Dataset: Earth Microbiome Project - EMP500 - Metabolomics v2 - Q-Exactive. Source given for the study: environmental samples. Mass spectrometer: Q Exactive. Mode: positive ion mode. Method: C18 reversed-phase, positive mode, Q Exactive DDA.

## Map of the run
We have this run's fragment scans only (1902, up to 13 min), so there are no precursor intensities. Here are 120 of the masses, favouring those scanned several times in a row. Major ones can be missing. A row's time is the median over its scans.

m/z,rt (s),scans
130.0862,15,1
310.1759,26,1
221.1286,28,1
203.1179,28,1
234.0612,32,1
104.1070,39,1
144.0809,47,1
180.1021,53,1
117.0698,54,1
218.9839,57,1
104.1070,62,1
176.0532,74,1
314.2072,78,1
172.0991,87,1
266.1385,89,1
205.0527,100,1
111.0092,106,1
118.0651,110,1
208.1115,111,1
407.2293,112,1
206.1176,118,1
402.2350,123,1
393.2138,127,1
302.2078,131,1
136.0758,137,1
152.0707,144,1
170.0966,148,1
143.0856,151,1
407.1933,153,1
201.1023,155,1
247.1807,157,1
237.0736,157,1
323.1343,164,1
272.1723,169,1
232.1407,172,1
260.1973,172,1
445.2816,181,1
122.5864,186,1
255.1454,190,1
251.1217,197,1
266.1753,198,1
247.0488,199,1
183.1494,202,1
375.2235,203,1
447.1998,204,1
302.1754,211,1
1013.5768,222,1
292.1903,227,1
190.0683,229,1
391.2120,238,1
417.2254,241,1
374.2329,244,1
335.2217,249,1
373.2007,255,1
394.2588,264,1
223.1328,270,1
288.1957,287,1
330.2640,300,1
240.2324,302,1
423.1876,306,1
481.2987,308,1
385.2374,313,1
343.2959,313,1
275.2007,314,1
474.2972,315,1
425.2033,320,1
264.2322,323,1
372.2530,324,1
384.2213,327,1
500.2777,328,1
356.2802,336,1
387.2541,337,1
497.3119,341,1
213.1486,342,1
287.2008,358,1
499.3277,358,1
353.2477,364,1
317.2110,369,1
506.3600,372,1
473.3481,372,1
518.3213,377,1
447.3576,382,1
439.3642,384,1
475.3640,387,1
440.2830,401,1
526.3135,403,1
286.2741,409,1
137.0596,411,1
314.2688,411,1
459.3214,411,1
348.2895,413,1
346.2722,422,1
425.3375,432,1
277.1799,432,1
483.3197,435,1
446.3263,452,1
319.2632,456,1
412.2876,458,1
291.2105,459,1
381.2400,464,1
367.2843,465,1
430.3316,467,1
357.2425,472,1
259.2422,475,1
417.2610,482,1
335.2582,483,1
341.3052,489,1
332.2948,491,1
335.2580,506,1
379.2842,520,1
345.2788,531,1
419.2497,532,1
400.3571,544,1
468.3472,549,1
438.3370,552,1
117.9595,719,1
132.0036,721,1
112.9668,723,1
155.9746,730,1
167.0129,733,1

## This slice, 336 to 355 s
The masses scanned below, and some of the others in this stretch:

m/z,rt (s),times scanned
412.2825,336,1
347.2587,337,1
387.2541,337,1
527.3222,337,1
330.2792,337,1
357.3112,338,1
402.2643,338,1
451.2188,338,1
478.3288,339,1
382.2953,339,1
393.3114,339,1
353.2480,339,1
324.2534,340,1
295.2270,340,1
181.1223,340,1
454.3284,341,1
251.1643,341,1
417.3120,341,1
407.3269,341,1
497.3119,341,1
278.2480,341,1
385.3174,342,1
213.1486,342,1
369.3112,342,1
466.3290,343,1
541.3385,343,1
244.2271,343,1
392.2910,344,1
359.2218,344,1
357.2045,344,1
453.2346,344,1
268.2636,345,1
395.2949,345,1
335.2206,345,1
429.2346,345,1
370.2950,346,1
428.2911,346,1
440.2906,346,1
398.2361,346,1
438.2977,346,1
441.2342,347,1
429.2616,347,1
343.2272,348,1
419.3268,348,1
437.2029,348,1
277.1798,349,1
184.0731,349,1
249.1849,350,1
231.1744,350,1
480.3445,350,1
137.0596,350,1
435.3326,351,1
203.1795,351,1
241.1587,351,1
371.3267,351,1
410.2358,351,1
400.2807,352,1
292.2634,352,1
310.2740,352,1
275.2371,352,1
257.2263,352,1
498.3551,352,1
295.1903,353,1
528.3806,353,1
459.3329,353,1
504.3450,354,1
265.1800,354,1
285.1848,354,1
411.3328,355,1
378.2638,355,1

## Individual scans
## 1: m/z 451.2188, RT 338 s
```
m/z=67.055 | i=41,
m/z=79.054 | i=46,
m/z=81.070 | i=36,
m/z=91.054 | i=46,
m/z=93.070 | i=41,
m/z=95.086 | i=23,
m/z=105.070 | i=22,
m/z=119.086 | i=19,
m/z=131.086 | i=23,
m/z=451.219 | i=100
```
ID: Tentative composition C21H31N4O7+. This spectrum alone may not be enough to confirm it. Confidence 0.59.
Peak assignments:
  67.055 C5H7+
  79.054 C6H7+
  81.070 C6H9+
  91.054 C7H7+
  93.070 C7H9+
  95.086 C7H11+
  105.070 C8H9+
  119.086 C9H11+
  131.086 C10H11+
  451.219 precursor

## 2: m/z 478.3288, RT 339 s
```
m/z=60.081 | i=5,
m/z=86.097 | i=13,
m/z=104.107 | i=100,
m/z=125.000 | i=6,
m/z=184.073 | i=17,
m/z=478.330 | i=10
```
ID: Probably LPC O-16:2, C24H48NO6P, as [M+H]+. Confidence 0.80.
Peak assignments:
  60.081 C3H10N+
  86.097 C5H12N+
  104.107 C5H14NO+
  125.000 C2H6O4P+
  184.073 C5H15NO4P+
  478.330 precursor

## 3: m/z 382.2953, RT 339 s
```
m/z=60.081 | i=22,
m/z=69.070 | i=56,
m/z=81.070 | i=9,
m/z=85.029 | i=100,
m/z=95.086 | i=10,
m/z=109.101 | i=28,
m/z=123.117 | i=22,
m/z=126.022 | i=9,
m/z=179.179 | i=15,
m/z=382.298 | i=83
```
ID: Level 3: related to CAR 18:2, with -C3H6 (-42.0470 Da). Ion C22H40NO4+, neutral C22H39NO4. The formula is firmer than the structure.
Peak assignments:
  60.081 C3H10N+
  69.070 C5H9+
  81.070 C6H9+
  85.029 C4H5O2+
  95.086 C7H11+
  109.101 C8H13+
  123.117 C9H15+
  382.298 precursor

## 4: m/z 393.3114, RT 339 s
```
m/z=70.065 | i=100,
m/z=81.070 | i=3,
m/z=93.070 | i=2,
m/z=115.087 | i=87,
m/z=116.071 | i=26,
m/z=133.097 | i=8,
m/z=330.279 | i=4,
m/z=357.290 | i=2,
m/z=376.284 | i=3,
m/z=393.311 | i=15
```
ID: Likely formula C23H40N2O3 ([M+H]+, ion C23H41N2O3+). Confidence 0.94. Likely class: Fatty Acyls.
Peak assignments:
  70.065 C4H8N+
  115.087 C5H11N2O+
  116.071 C5H10NO2+
  133.097 C5H13N2O2+
  393.311 precursor

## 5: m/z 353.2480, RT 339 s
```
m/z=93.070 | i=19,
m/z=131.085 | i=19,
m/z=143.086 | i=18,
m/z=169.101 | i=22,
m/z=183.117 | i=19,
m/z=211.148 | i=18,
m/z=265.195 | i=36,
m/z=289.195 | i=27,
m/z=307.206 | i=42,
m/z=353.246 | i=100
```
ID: Composition C24H33O2+; not identified further. Confidence 0.99.
Peak assignments:
  93.070 C7H9+
  131.085 C10H11+
  143.086 C11H11+
  169.101 C13H13+ (C11H20O2 lost)
  183.117 C14H15+ (C10H18O2 lost)
  211.148 C16H19+ (C8H14O2 lost)
  265.195 C20H25+ (C4H8O2 lost)
  289.195 C22H25+
  307.206 C22H27O+ (C2H6O lost)
  353.246 precursor

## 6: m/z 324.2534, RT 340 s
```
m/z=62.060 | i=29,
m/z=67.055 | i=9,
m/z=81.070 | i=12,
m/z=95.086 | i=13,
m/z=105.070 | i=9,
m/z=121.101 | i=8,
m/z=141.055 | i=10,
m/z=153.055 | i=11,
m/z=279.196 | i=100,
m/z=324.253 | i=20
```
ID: Composition C19H34NO3+; not identified further. Confidence 0.93.
Peak assignments:
  62.060 C2H8NO+
  67.055 C5H7+
  81.070 C6H9+
  95.086 C7H11+
  105.070 C8H9+
  121.101 C9H13+
  141.055 C7H9O3+ (C12H25N lost)
  153.055 C8H9O3+ (C11H25N lost)
  279.196 C17H27O3+ (C2H7N lost)
  324.253 precursor

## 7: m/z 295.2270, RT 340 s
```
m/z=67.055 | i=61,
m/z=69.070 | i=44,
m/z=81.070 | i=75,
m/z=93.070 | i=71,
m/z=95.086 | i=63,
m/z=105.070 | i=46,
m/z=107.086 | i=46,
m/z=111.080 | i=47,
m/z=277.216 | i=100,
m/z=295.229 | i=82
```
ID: FA 18:3;O, C18H30O3, [M+H]+ (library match). The places of the oxygens and of any double bond are not determined. Belongs to fatty acid.
Peak assignments:
  67.055 C5H7+
  69.070 C5H9+
  81.070 C6H9+
  93.070 C7H9+
  95.086 C7H11+
  105.070 C8H9+ (C10H22O3 lost)
  107.086 C8H11+ (C10H20O3 lost)
  111.080 C7H11O+ (C11H20O2 lost)
  277.216 C18H29O2+ (H2O lost)
  295.229 precursor

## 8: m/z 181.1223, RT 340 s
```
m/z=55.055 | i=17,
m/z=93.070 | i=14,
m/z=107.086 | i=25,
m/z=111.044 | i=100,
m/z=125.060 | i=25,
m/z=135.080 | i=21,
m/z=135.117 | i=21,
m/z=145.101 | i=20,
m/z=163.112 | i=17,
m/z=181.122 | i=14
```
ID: Composition C11H17O2+; not identified further. Confidence 1.00.
Peak assignments:
  55.055 C4H7+ (C7H10O2 lost)
  93.070 C7H9+ (C4H8O2 lost)
  107.086 C8H11+ (C3H6O2 lost)
  111.044 C6H7O2+ (C5H10 lost)
  125.060 C7H9O2+ (C4H8 lost)
  135.080 C9H11O+ (C2H6O lost)
  135.117 C10H15+ (CH2O2 lost)
  145.101 C11H13+ (2 H2O lost)
  163.112 C11H15O+ (H2O lost)
  181.122 precursor

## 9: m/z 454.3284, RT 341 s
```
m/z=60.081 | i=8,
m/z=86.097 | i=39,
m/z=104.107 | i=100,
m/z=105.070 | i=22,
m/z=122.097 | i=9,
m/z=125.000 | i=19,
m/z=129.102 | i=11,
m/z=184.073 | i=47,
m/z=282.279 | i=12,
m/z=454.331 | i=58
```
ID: Probably LPC O-14:0, C22H48NO6P, as [M+H]+. Confidence 0.77.
Peak assignments:
  60.081 C3H10N+
  86.097 C5H12N+
  104.107 C5H14NO+
  105.070 C8H9+
  122.097 C8H12N+
  125.000 C2H6O4P+
  184.073 C5H15NO4P+
  282.279 C18H36NO+
  454.331 precursor

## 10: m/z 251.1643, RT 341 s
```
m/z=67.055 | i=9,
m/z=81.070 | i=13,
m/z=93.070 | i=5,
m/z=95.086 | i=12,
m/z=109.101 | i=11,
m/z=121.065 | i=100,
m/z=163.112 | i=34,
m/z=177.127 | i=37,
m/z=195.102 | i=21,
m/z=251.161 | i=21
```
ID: Composition C15H23O3+; not identified further. Confidence 1.00.
Peak assignments:
  67.055 C5H7+ (C10H16O3 lost)
  81.070 C6H9+ (C9H14O3 lost)
  93.070 C7H9+ (C8H14O3 lost)
  95.086 C7H11+ (C8H12O3 lost)
  109.101 C8H13+ (C7H10O3 lost)
  121.065 C8H9O+ (C7H14O2 lost)
  163.112 C11H15O+ (C4H8O2 lost)
  177.127 C12H17O+ (C3H6O2 lost)
  195.102 C11H15O3+ (C4H8 lost)

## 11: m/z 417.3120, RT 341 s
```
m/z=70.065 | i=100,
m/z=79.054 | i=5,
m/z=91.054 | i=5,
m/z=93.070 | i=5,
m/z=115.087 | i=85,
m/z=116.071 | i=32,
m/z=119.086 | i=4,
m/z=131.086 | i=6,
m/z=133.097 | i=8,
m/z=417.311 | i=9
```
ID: Likely formula C25H40N2O3 ([M+H]+, ion C25H41N2O3+). Confidence 0.93. Likely class: Carboxylic acids and derivatives.
Peak assignments:
  70.065 C4H8N+
  79.054 C6H7+
  91.054 C7H7+
  93.070 C7H9+
  115.087 C5H11N2O+
  116.071 C5H10NO2+
  119.086 C9H11+
  131.086 C10H11+
  133.097 C5H13N2O2+
  417.311 precursor

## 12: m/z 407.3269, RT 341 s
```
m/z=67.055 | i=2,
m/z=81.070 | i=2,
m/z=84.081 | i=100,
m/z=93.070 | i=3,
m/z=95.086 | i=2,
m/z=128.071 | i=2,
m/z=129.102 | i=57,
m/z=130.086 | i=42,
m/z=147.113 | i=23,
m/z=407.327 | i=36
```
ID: Likely formula C24H42N2O3 ([M+H]+, ion C24H43N2O3+). Confidence 0.99.
Peak assignments:
  84.081 C5H10N+
  129.102 C6H13N2O+
  130.086 C6H12NO2+
  147.113 C6H15N2O2+
  407.327 precursor

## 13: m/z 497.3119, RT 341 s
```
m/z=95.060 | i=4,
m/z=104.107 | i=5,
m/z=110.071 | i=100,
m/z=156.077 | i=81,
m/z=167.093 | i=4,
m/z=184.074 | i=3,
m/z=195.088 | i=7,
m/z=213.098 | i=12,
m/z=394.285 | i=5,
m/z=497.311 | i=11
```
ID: Tentative composition C28H41N4O4+. Confidence 0.77. Likely class: Carboxylic acids and derivatives.
Peak assignments:
  104.107 C5H14NO+
  110.071 C5H8N3+
  156.077 C6H10N3O2+
  167.093 C7H11N4O+
  195.088 C8H11N4O2+
  213.098 C8H13N4O3+
  394.285 C25H36N3O+ (C3H5NO3 lost)
  497.311 precursor

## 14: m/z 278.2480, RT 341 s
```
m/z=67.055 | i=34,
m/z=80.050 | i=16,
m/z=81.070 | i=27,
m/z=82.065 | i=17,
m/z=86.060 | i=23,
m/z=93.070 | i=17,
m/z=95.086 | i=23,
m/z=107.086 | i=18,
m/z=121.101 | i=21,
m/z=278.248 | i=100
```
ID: Composition C18H32NO+; not identified further. Confidence 0.98.
Peak assignments:
  67.055 C5H7+
  80.050 C5H6N+ (C13H26O lost)
  81.070 C6H9+ (C12H23NO lost)
  82.065 C5H8N+ (C13H24O lost)
  86.060 C4H8NO+ (C14H24 lost)
  93.070 C7H9+ (C11H23NO lost)
  95.086 C7H11+ (C11H21NO lost)
  107.086 C8H11+ (C10H21NO lost)
  121.101 C9H13+ (C9H19NO lost)
  278.248 precursor

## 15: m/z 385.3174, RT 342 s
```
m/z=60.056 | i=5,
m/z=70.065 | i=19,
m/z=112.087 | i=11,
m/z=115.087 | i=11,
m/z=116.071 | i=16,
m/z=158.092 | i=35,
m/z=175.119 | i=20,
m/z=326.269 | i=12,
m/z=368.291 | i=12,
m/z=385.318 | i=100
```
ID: Putatively C14:0 N-Acyl Arginine (C20H40N4O3, [M+H]+): N(CCCC(NC(=O)CCCCCCCCCCCCC)C(=O)O)=C(N)N Branching and double-bond position are not determined by this spectrum.
Peak assignments:
  70.065 C4H8N+
  112.087 C5H10N3+
  115.087 C5H11N2O+
  116.071 C5H10NO2+
  158.092 C6H12N3O2+
  175.119 C6H15N4O2+
  326.269 C19H36NO3+ (CH5N3 lost)
  368.291 C20H38N3O3+ (NH3 lost)
  385.318 precursor

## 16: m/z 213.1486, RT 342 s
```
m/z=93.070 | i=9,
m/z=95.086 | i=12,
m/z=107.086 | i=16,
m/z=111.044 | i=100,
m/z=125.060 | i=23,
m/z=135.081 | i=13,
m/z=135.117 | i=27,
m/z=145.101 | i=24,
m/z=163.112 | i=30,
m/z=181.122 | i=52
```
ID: Composition C12H21O3+; not identified further. Confidence 1.00.
Peak assignments:
  93.070 C7H9+ (C5H12O3 lost)
  95.086 C7H11+ (C5H10O3 lost)
  107.086 C8H11+ (C4H10O3 lost)
  111.044 C6H7O2+ (C6H14O lost)
  125.060 C7H9O2+ (C5H12O lost)
  135.081 C9H11O+
  135.117 C10H15+ (C2H6O3 lost)
  145.101 C11H13+
  163.112 C11H15O+
  181.122 C11H17O2+ (CH4O lost)

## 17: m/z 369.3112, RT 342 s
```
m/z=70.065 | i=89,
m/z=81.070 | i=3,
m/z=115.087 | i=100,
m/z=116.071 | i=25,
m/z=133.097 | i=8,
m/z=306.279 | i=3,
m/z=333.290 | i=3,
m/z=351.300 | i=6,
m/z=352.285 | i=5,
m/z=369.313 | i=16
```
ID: Likely formula C21H40N2O3 ([M+H]+, ion C21H41N2O3+). Confidence 0.81. Likely class: Carboxylic acids and derivatives.
Peak assignments:
  70.065 C4H8N+
  115.087 C5H11N2O+
  116.071 C5H10NO2+
  133.097 C5H13N2O2+
  351.300 C21H39N2O2+ (H2O lost)
  352.285 C21H38NO3+ (NH3 lost)
  369.313 precursor

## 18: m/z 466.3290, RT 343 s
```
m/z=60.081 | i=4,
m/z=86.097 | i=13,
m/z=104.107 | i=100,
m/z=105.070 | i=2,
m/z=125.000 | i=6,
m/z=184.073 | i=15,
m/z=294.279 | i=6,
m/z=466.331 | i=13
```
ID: Tentatively the lipid LPC O-15:1 (C23H48NO6P, [M+H]+). Confidence 0.67.
Peak assignments:
  86.097 C5H12N+
  104.107 C5H14NO+
  125.000 C2H6O4P+
  184.073 C5H15NO4P+
  294.279 C19H36NO+
  466.331 precursor

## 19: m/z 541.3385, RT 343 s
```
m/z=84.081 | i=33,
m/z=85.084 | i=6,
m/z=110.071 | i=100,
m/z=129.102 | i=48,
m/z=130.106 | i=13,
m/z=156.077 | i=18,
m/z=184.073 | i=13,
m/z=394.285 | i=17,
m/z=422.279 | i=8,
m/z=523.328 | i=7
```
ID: Likely formula C30H44N4O5 ([M+H]+, ion C30H45N4O5+). Confidence 0.70.
Peak assignments:
  84.081 C5H10N+
  110.071 C5H8N3+
  129.102 C6H13N2O+
  156.077 C6H10N3O2+
  394.285 C25H36N3O+ (C5H9NO4 lost)
  422.279 C26H36N3O2+ (C4H9NO3 lost)
  523.328 C30H43N4O4+ (H2O lost)

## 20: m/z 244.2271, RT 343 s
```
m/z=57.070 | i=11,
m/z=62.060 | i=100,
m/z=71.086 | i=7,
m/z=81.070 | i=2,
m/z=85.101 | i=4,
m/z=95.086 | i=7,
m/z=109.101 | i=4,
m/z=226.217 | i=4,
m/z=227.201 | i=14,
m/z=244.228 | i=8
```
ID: Level 2: N-lauroylethanolamine | C14H29NO2 | [M+H]+ | CCCCCCCCCCCC(=O)NCCO Lipid shorthand: NAE 12:0. Branching and double-bond position are not determined by this spectrum. Belongs to Organonitrogen compounds.
Peak assignments:
  57.070 C4H9+ (C10H21NO2 lost)
  62.060 C2H8NO+ (C12H22O lost)
  71.086 C5H11+ (C9H19NO2 lost)
  81.070 C6H9+
  95.086 C7H11+
  109.101 C8H13+
  226.217 C14H28NO+ (H2O lost)
  227.201 C14H27O2+ (NH3 lost)
  244.228 precursor

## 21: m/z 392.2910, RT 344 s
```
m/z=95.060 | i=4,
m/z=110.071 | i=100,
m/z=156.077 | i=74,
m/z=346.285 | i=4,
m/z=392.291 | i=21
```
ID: Likely formula C22H37N3O3 ([M+H]+, ion C22H38N3O3+). Confidence 1.00. Likely class: Carboxylic acids and derivatives.
Peak assignments:
  110.071 C5H8N3+
  156.077 C6H10N3O2+
  392.291 precursor

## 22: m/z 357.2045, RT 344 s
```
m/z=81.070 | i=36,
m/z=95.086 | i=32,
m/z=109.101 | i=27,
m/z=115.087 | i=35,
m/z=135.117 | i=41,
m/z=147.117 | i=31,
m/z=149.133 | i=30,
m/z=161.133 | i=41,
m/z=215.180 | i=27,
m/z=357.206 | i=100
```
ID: Small ions: 161.133 C12H17+, 149.133 C11H17+, 147.117 C11H15+, 135.117 C10H15+, 115.087 C5H11N2O+, 109.101 C8H13+, 95.086 C7H11+, 81.070 C6H9+.

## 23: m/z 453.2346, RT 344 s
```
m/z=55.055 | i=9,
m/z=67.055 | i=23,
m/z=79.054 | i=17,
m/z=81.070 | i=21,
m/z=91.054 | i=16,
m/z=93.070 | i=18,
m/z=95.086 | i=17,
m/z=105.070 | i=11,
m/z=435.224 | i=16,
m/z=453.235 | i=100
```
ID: Precursor loses H2O to 435.224. Ranked ion formulas (unconfirmed): C21H33N4O7+ 0.76. The first would be C21H32N4O7 as [M+H]+. Assuming C21H33N4O7+: peaks explained: 435.224 C21H31N4O6+, 105.070 C8H9+, 95.086 C7H11+, 93.070 C7H9+, 91.054 C7H7+, 81.070 C6H9+, 79.054 C6H7+, 67.055 C5H7+, 55.055 C4H7+.

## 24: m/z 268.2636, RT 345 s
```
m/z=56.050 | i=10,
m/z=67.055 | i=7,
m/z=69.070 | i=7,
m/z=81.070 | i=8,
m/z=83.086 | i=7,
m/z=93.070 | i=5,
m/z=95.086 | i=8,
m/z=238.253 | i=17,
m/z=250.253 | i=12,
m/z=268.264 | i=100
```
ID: Composition C17H34NO+; not identified further. Confidence 1.00.
Peak assignments:
  56.050 C3H6N+
  67.055 C5H7+
  69.070 C5H9+ (C12H25NO lost)
  81.070 C6H9+ (C11H25NO lost)
  83.086 C6H11+ (C11H23NO lost)
  93.070 C7H9+
  95.086 C7H11+ (C10H23NO lost)
  238.253 C16H32N+ (CH2O lost)
  250.253 C17H32N+ (H2O lost)
  268.264 precursor

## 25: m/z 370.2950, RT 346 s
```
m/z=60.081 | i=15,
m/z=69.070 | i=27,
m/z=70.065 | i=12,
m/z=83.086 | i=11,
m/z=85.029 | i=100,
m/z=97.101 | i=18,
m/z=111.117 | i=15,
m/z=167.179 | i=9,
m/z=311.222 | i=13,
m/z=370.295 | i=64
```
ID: Level 3: CAR 14:1 | C21H39NO4 | [M+H]+. Double-bond position and branching are not determined.
Peak assignments:
  60.081 C3H10N+
  69.070 C5H9+
  70.065 C4H8N+
  83.086 C6H11+
  85.029 C4H5O2+
  97.101 C7H13+
  111.117 C8H15+
  167.179 C12H23+
  311.222 C18H31O4+ (C3H9N lost)
  370.295 precursor

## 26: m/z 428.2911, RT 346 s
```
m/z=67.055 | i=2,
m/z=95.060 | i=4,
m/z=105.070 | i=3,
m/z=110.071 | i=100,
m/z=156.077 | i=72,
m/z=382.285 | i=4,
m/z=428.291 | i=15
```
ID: Likely formula C25H37N3O3 ([M+H]+, ion C25H38N3O3+). Confidence 0.85. Likely class: Carboxylic acids and derivatives.
Peak assignments:
  95.060 C5H7N2+
  110.071 C5H8N3+
  156.077 C6H10N3O2+
  382.285 C24H36N3O+ (CH2O2 lost)
  428.291 precursor

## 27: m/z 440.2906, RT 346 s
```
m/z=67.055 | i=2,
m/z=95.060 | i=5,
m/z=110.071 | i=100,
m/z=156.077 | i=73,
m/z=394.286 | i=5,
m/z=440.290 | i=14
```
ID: Likely formula C26H37N3O3 ([M+H]+, ion C26H38N3O3+). Confidence 0.99. Likely class: Carboxylic acids and derivatives.
Peak assignments:
  95.060 C5H7N2+
  110.071 C5H8N3+
  156.077 C6H10N3O2+
  394.286 C25H36N3O+ (CH2O2 lost)
  440.290 precursor

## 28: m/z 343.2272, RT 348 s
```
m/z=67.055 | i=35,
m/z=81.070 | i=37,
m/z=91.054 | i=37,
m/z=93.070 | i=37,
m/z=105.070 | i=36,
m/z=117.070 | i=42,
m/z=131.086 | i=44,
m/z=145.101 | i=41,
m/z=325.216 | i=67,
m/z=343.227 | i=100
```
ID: Composition C22H31O3+; not identified further. Confidence 1.00.
Peak assignments:
  67.055 C5H7+
  81.070 C6H9+
  91.054 C7H7+
  93.070 C7H9+
  105.070 C8H9+
  117.070 C9H9+
  131.086 C10H11+
  145.101 C11H13+ (C11H18O3 lost)
  325.216 C22H29O2+ (H2O lost)
  343.227 precursor

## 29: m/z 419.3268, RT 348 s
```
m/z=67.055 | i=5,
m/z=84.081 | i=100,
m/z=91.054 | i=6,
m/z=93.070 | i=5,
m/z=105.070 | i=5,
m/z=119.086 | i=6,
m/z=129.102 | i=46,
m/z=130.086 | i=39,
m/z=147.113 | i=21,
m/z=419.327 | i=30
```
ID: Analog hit: FA 20:4 amide of lysine | [M+H]+ | delta -14.0157 | -CH2. Ion C25H43N2O3+, neutral C25H42N2O3. Suggests one CH2 fewer (demethylated form or lower homolog).
Peak assignments:
  67.055 C5H7+
  84.081 C5H10N+
  91.054 C7H7+
  93.070 C7H9+
  105.070 C8H9+
  119.086 C9H11+
  129.102 C6H13N2O+
  130.086 C6H12NO2+
  147.113 C6H15N2O2+
  419.327 precursor

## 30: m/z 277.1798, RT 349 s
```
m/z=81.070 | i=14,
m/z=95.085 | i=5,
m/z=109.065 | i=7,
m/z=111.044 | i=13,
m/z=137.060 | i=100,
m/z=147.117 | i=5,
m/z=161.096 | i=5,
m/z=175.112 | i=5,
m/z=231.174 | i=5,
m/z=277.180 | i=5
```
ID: Composition C17H25O3+; not identified further. Confidence 1.00.
Peak assignments:
  81.070 C6H9+ (C11H16O3 lost)
  95.085 C7H11+ (C10H14O3 lost)
  109.065 C7H9O+ (C10H16O2 lost)
  111.044 C6H7O2+ (C11H18O lost)
  137.060 C8H9O2+ (C9H16O lost)
  147.117 C11H15+ (C6H10O3 lost)
  161.096 C11H13O+ (C6H12O2 lost)
  175.112 C12H15O+ (C5H10O2 lost)
  231.174 C16H23O+ (CH2O2 lost)
  277.180 precursor

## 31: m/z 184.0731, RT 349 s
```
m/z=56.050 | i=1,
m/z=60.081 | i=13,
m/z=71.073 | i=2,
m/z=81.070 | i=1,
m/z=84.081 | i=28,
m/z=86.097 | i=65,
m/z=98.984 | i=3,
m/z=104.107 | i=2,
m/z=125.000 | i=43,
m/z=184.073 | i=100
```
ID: Composition C5H15NO4P+; not identified further. Confidence 1.00.
Peak assignments:
  60.081 C3H10N+ (C2H5O4P lost)
  84.081 C5H10N+
  86.097 C5H12N+ (H3PO4 lost)
  98.984 H4O4P+ (C5H11N lost)
  125.000 C2H6O4P+ (C3H9N lost)
  184.073 precursor

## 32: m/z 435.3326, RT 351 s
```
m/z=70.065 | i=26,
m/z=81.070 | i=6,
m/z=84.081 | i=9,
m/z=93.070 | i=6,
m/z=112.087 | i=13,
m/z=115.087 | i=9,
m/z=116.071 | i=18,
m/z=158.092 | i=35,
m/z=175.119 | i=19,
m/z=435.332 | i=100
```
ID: Likely formula C24H42N4O3 ([M+H]+, ion C24H43N4O3+). Confidence 0.96. Likely class: Carboxylic acids and derivatives.
Peak assignments:
  70.065 C4H8N+
  81.070 C6H9+
  84.081 C5H10N+
  93.070 C7H9+
  112.087 C5H10N3+
  115.087 C5H11N2O+
  116.071 C5H10NO2+
  158.092 C6H12N3O2+
  175.119 C6H15N4O2+
  435.332 precursor

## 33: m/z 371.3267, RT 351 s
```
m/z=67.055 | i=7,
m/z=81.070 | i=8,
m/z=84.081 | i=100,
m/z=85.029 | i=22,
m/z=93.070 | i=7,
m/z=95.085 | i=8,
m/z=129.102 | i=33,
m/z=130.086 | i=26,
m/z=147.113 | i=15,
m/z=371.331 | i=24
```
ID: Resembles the [M+H]+ spectrum of Lys-C13:0 (CCCCCCCCCCCCC(=O)NC(CCCCN)C(=O)O, m/z 343.2955); the precursor differs by +C2H4. Ion C21H43N2O3+, neutral C21H42N2O3. Likely change: C2H4 more (chain two carbons longer, or two methyls). The formula is firmer than the structure.
Peak assignments:
  67.055 C5H7+
  81.070 C6H9+
  84.081 C5H10N+
  85.029 C4H5O2+
  93.070 C7H9+
  95.085 C7H11+
  129.102 C6H13N2O+
  130.086 C6H12NO2+
  147.113 C6H15N2O2+

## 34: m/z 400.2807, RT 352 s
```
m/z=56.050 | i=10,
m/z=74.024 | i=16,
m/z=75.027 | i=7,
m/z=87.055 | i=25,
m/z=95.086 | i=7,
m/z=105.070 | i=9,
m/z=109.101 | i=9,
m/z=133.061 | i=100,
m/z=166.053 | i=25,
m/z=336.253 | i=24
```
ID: Tentatively CCCCCCCCCCCCCC(=O)NCC(=O)NC(CC(N)=O)C(=O)O or a related isomer (C20H37N3O5, [M+H]+). Confidence 0.63. Likely class: Carboxylic acids and derivatives.
Peak assignments:
  56.050 C3H6N+
  74.024 C2H4NO2+
  87.055 C3H7N2O+
  95.086 C7H11+
  105.070 C8H9+
  109.101 C8H13+
  133.061 C4H9N2O3+
  166.053 C11H6N2+•

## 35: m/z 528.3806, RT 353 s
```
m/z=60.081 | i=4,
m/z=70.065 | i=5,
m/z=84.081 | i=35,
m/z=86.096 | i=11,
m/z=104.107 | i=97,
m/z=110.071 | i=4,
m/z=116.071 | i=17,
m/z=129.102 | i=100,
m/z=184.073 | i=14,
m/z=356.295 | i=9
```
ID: Small ions: 129.102 C6H13N2O+, 116.071 C5H10NO2+, 104.107 C5H14NO+, 86.096 C5H12N+, 84.081 C5H10N+, 70.065 C4H8N+. Often a marker: 104.107 (choline), 84.081 (lysine or pipecolate immonium); isomers are possible. Ranked ion formulas (unconfirmed): C31H50N3O4+ 0.09.

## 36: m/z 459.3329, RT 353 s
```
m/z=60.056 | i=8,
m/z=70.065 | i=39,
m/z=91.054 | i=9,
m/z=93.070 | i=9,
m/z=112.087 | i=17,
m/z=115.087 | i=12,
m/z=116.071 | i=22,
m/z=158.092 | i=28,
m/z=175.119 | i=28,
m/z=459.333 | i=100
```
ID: FA 20:5 amide of arginine, C26H42N4O3, [M+H]+ (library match). Class: N-acyl amide.
Peak assignments:
  70.065 C4H8N+
  91.054 C7H7+
  93.070 C7H9+
  112.087 C5H10N3+
  115.087 C5H11N2O+
  116.071 C5H10NO2+
  158.092 C6H12N3O2+
  175.119 C6H15N4O2+
  459.333 precursor

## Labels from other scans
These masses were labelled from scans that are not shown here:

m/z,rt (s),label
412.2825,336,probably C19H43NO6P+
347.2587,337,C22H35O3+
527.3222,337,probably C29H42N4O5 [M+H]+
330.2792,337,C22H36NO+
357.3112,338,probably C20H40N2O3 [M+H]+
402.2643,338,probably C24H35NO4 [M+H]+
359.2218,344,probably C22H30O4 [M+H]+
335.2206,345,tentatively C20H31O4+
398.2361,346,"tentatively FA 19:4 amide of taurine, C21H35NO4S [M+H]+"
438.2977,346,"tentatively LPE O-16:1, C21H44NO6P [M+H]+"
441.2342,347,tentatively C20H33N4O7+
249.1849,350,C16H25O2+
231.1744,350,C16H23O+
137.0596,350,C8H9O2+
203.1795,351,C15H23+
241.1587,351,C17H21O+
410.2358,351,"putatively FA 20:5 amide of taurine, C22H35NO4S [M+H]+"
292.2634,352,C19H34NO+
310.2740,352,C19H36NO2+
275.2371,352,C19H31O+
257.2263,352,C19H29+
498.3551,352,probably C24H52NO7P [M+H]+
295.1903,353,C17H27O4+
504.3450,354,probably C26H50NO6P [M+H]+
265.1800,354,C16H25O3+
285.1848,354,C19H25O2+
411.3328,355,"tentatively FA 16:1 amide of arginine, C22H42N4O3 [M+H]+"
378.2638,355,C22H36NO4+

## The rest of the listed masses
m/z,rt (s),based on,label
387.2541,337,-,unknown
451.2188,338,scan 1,tentatively C21H31N4O7+
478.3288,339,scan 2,"likely LPC O-16:2, C24H48NO6P [M+H]+"
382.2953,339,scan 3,C22H40NO4+
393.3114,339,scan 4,probably C23H40N2O3 [M+H]+
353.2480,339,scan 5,C24H33O2+
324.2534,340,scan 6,C19H34NO3+
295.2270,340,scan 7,"putatively FA 18:3;O, C18H30O3 [M+H]+"
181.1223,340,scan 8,C11H17O2+
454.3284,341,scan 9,"likely LPC O-14:0, C22H48NO6P [M+H]+"
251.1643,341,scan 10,C15H23O3+
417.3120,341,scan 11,probably C25H40N2O3 [M+H]+
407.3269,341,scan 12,probably C24H42N2O3 [M+H]+
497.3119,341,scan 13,tentatively C28H41N4O4+
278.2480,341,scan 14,C18H32NO+
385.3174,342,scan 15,"putatively C14:0 N-Acyl Arginine or an isomer, C20H40N4O3 [M+H]+"
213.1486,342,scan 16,C12H21O3+
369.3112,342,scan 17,probably C21H40N2O3 [M+H]+
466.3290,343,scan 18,"tentatively LPC O-15:1, C23H48NO6P [M+H]+"
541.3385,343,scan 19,probably C30H44N4O5 [M+H]+
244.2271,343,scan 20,"putatively N-lauroylethanolamine or an isomer, C14H29NO2 [M+H]+"
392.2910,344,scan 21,probably C22H37N3O3 [M+H]+
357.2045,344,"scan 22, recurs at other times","unknown (perhaps background, or a peak's tail)"
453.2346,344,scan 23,unknown
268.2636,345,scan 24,C17H34NO+
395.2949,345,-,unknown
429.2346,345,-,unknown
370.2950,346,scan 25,"CAR 14:1, C21H39NO4 [M+H]+"
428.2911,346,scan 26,probably C25H37N3O3 [M+H]+
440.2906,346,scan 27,probably C26H37N3O3 [M+H]+
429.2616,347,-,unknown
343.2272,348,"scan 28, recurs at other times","C22H31O3+ (perhaps background, or a peak's tail)"
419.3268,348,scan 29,probably C25H42N2O3 [M+H]+
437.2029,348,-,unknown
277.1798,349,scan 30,C17H25O3+
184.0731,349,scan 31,C5H15NO4P+
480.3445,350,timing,probably [M+H-H2O]+ of the molecule that gives 498.3551 (C24H52NO7P)
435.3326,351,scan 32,probably C24H42N4O3 [M+H]+
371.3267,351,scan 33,probably C21H42N2O3 [M+H]+
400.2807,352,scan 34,"tentatively CCCCCCCCCCCCCC(=O)NCC(=O)NC(CC(N)=O)C(=O)O or an isomer, C20H37N3O5 [M+H]+"
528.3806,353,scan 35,unknown
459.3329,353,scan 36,"putatively FA 20:5 amide of arginine, C26H42N4O3 [M+H]+"

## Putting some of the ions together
- At 352 s, 2 masses probably come from one molecule, C24H52NO7P: 498.3551 [M+H]+ and 480.3445 [M+H-H2O]+.